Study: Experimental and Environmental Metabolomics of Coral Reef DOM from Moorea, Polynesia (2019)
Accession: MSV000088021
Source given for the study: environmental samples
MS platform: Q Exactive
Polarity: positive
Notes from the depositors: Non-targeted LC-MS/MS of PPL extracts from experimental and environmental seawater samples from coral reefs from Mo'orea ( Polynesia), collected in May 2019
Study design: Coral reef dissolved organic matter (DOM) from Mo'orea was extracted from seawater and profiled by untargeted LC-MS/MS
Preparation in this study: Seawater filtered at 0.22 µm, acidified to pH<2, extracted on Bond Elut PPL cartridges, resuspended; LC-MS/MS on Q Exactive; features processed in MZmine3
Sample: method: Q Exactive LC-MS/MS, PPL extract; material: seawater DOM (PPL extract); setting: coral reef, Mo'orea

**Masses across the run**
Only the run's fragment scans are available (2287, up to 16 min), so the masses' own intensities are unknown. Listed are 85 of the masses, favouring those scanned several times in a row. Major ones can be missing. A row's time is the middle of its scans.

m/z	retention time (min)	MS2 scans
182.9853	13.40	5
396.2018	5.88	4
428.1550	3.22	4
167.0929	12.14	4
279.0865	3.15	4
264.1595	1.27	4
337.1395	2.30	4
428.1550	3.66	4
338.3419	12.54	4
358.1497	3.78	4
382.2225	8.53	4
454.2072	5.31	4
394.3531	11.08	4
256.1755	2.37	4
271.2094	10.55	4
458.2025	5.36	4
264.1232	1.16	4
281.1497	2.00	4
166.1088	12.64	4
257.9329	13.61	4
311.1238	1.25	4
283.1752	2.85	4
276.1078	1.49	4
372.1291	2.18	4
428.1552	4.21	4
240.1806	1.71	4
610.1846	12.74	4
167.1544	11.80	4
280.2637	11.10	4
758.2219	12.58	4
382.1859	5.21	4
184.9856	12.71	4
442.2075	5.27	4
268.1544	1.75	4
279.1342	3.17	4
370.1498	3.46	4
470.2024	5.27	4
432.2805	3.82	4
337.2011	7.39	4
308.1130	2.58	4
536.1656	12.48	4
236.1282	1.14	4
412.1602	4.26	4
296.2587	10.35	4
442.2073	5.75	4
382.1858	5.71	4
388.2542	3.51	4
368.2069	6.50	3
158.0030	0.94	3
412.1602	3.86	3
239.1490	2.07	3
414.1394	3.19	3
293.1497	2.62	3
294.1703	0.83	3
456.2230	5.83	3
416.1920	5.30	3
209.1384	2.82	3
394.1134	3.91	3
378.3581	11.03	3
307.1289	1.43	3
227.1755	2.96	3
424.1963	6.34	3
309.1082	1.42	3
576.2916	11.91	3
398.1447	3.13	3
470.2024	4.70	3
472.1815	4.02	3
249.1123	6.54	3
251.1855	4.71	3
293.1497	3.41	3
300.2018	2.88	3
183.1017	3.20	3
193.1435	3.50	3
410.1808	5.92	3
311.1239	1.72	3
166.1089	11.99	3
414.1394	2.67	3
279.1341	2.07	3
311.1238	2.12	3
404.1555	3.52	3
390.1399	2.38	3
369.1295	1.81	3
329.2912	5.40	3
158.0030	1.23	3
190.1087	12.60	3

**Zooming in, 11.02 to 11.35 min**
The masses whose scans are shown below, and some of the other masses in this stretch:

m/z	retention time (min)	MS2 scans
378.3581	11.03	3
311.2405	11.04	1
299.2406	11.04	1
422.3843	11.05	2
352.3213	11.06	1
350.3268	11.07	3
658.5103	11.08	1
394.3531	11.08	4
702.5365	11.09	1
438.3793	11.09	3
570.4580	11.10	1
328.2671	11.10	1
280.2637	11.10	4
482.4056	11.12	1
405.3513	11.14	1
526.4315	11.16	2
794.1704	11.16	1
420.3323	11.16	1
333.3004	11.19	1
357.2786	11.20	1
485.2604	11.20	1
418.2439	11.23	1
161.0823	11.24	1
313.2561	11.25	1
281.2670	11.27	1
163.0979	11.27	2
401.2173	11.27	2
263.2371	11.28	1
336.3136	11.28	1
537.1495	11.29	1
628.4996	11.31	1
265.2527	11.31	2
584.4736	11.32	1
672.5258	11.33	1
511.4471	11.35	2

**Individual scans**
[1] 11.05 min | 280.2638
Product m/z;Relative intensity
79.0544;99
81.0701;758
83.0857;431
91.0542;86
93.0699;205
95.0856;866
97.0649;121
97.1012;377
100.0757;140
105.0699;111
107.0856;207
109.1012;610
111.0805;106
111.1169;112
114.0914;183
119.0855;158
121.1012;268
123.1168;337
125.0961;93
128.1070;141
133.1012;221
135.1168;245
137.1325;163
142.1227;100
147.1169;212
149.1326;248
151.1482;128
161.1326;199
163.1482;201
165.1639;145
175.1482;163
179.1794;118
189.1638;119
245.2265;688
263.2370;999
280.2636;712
Fragment formulas: 263.2370 C18H31O+, 245.2265 C18H29+, 109.1012 C8H13+, 95.0856 C7H11+, 83.0857 C6H11+, 81.0701 C6H9+. Composition C18H34NO+; not identified further. Class: Fatty Acyls.

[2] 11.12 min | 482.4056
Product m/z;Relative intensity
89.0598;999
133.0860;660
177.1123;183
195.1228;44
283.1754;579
Peaks explained: 283.1754 C12H27O7+, 195.1228 C8H19O5+. C25H56NO7+; most likely C25H52O7 as [M+NH4]+. No structure assigned. Class: Organooxygen compounds.
Chance of each structure for C25H52O7 [M+NH4]+: CCCCCCCCCCCCCOCCOCCOCCOCCOCCOCCO 0.27 | CCCCCCCCCCCC(C)OCCOCCOCCOCCOCCOCCO (in silico) 0.08 | other 0.65

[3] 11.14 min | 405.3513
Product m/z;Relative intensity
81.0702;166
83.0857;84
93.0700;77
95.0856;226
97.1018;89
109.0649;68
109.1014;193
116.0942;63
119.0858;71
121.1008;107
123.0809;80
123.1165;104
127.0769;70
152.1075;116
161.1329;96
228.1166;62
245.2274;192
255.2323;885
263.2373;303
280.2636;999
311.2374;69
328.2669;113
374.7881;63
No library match. No formula scored well. Fragments with one fitting formula: 152.1075 C9H14NO+, 121.1008 C9H13+, 109.1014 C8H13+, 95.0856 C7H11+, 81.0702 C6H9+.

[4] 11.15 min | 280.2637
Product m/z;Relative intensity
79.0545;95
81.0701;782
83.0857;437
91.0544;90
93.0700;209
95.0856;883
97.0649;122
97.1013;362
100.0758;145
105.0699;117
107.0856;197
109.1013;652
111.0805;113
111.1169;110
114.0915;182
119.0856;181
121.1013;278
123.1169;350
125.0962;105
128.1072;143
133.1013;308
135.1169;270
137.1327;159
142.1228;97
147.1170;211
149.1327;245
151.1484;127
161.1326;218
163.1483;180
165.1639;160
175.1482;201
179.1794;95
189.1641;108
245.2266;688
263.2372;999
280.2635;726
Assigned ions: 263.2372 C18H31O+, 245.2266 C18H29+, 95.0856 C7H11+, 81.0701 C6H9+. Composition C18H34NO+; not identified further. Class: Fatty Acyls.

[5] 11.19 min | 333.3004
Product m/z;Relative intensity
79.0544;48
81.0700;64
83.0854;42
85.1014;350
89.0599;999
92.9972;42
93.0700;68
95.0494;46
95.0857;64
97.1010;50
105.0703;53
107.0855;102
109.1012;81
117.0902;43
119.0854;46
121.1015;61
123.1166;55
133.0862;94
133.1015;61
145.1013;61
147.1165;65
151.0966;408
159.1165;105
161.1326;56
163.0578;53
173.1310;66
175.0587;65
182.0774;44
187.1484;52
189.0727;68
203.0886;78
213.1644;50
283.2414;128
Assigned ions: 151.0966 C6H15O4+, 85.1014 C6H13+. Tentatively 2-[2-(2-tridecoxyethoxy)ethoxy]ethanol, CCCCCCCCCCCCCOCCOCCOCCO or a related isomer (C19H40O4, [M+H]+). Class: Organooxygen compounds.
Chance of each structure for C19H40O4 [M+H]+: 2-[2-(2-tridecoxyethoxy)ethoxy]ethanol, CCCCCCCCCCCCCOCCOCCOCCO 0.18 | other 0.82

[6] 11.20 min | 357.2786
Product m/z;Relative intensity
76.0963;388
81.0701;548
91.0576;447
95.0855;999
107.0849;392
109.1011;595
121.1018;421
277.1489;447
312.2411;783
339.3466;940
Peaks explained: 109.1011 C8H13+, 95.0855 C7H11+. Ion formula probably C24H37O2+.

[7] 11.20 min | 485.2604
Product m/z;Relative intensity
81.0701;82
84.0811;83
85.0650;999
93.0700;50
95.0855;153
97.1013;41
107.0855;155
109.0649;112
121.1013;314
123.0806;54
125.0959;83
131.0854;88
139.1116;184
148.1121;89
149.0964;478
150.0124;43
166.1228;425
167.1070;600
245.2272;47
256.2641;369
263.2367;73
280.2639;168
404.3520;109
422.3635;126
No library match. Formula candidates: C22H37N4O8+ 0.24. Fragments with one fitting formula: 167.1070 C10H15O2+, 166.1228 C10H16NO+, 149.0964 C10H13O+, 121.1013 C9H13+, 85.0650 C5H9O+.

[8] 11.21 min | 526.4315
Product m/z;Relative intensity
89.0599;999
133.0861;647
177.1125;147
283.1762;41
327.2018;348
Fragments: 327.2018 C14H31O8+, 283.1762 C12H27O7+. C27H60NO8+; most likely C27H56O8 as [M+NH4]+. No structure assigned. Class: Organooxygen compounds.
Chance of each structure for C27H56O8 [M+NH4]+: CCCCCCCCCCCCCOCCOCCOCCOCCOCCOCCOCCO 0.19 | CCCCCCCCCCCC(C)OCCOCCOCCOCCOCCOCCOCCO (in silico) 0.10 | other 0.71

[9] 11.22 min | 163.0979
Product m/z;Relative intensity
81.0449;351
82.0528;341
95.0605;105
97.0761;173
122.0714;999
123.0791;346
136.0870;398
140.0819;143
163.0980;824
Fragment formulas: 136.0870 C7H10N3+, 122.0714 C6H8N3+, 81.0449 C4H5N2+. Composition C8H11N4+; not identified further.

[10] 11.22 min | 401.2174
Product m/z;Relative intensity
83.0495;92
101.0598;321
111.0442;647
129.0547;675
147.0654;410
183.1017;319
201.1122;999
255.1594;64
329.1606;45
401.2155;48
Assigned ions: 201.1122 C10H17O4+, 129.0547 C6H9O3+, 111.0442 C6H7O2+. Composition C20H33O8+; not identified further. Class: Carboxylic acids and derivatives.

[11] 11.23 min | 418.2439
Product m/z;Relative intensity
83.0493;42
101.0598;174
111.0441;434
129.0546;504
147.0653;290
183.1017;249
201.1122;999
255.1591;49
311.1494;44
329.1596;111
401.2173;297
Fragment formulas: 201.1122 C10H17O4+, 129.0546 C6H9O3+, 111.0441 C6H7O2+. C20H32O8, [M+NH4]+: (AA-BD)2 cylic or an isomer (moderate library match). O=C1CCCCC(=O)OCCCCOC(=O)CCCCC(=O)OCCCCO1

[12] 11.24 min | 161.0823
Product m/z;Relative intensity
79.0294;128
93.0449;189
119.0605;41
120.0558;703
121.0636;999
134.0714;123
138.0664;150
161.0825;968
Fragments: 134.0714 C7H8N3+, 120.0558 C6H6N3+, 119.0605 C7H7N2+, 93.0449 C5H5N2+, 79.0294 C4H3N2+. Composition C8H9N4+; not identified further.

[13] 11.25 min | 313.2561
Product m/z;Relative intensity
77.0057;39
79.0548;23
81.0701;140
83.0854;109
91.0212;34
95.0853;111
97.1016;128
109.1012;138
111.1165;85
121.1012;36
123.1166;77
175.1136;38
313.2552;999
Assigned ions: 109.1012 C8H13+, 97.1016 C7H13+, 95.0853 C7H11+, 81.0701 C6H9+. Ion formula probably C19H37OS+.

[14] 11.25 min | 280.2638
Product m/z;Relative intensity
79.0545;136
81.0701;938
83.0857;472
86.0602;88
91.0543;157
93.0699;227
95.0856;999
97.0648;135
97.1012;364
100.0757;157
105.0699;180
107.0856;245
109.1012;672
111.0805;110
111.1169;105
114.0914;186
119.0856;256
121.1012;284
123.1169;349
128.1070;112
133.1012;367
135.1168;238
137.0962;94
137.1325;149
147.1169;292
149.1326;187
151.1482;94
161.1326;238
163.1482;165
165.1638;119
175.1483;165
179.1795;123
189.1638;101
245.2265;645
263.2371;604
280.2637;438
Fragment formulas: 263.2371 C18H31O+, 245.2265 C18H29+, 109.1012 C8H13+, 95.0856 C7H11+, 83.0857 C6H11+, 81.0701 C6H9+. Composition C18H34NO+; not identified further. Class: Fatty Acyls.

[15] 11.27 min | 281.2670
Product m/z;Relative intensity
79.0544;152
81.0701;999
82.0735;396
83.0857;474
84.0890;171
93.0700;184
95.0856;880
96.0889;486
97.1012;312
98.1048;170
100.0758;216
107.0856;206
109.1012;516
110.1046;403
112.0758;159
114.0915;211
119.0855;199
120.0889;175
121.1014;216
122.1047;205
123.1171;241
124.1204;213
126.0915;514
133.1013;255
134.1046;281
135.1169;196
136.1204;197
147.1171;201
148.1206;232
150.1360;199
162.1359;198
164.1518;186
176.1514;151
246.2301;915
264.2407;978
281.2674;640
A weak lead: FA 18:2 amide, C18H33NO, [M+H]+. What was isolated is the M+1 isotope of that ion.

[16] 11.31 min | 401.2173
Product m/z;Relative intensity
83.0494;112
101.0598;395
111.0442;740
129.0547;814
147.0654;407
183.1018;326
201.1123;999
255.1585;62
Composition C20H33O8+; not identified further. Class: Carboxylic acids and derivatives.

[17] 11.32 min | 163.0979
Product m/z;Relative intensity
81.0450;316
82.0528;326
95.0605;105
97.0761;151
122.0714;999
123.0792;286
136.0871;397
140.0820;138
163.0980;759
Fragment formulas: 136.0871 C7H10N3+, 122.0714 C6H8N3+, 97.0761 C5H9N2+, 95.0605 C5H7N2+, 81.0450 C4H5N2+. Composition C8H11N4+; not identified further.

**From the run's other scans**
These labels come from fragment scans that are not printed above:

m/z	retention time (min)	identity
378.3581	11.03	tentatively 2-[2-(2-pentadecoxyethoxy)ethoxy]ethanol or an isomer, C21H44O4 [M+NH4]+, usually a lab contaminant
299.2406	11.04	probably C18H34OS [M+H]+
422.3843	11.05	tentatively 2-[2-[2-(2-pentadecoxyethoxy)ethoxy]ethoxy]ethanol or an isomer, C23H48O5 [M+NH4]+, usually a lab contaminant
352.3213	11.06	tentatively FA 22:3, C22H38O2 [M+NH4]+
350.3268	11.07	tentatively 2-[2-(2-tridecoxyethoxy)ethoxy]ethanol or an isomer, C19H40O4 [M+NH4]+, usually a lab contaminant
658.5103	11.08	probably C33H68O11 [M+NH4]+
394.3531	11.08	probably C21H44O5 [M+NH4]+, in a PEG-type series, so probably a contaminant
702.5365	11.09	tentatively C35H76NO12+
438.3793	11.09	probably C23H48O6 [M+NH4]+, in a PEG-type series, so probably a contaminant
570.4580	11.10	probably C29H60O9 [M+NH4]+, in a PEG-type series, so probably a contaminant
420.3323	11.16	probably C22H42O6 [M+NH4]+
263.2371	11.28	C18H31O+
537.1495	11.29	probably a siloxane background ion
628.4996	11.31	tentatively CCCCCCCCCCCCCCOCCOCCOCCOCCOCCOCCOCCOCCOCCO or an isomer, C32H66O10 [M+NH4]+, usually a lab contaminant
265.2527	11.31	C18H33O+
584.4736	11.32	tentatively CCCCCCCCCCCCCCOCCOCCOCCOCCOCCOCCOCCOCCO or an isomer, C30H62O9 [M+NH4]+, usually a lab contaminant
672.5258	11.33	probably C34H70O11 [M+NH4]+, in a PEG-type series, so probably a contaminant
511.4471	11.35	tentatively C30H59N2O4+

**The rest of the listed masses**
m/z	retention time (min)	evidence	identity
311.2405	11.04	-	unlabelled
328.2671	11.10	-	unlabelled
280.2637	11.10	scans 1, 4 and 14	C18H34NO+
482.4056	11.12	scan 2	probably C25H52O7 [M+NH4]+, in a PEG-type series, so probably a contaminant
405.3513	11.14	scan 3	unlabelled
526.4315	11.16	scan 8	probably C27H56O8 [M+NH4]+, in a PEG-type series, so probably a contaminant
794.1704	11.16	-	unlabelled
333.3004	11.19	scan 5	tentatively 2-[2-(2-tridecoxyethoxy)ethoxy]ethanol or an isomer, C19H40O4 [M+H]+, usually a lab contaminant
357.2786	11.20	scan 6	tentatively C24H37O2+
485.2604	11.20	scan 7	unlabelled
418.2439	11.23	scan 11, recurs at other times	tentatively (AA-BD)2 cylic or an isomer, C20H32O8 [M+NH4]+, usually a lab contaminant (perhaps background, or a peak's tail)
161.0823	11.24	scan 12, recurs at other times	C8H9N4+ (perhaps background, or a peak's tail)
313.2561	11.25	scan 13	tentatively C19H37OS+
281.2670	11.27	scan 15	perhaps an isotope peak of C18H34NO+
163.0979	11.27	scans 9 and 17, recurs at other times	C8H11N4+ (perhaps background, or a peak's tail)
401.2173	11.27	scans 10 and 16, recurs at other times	C20H33O8+ (perhaps background, or a peak's tail)
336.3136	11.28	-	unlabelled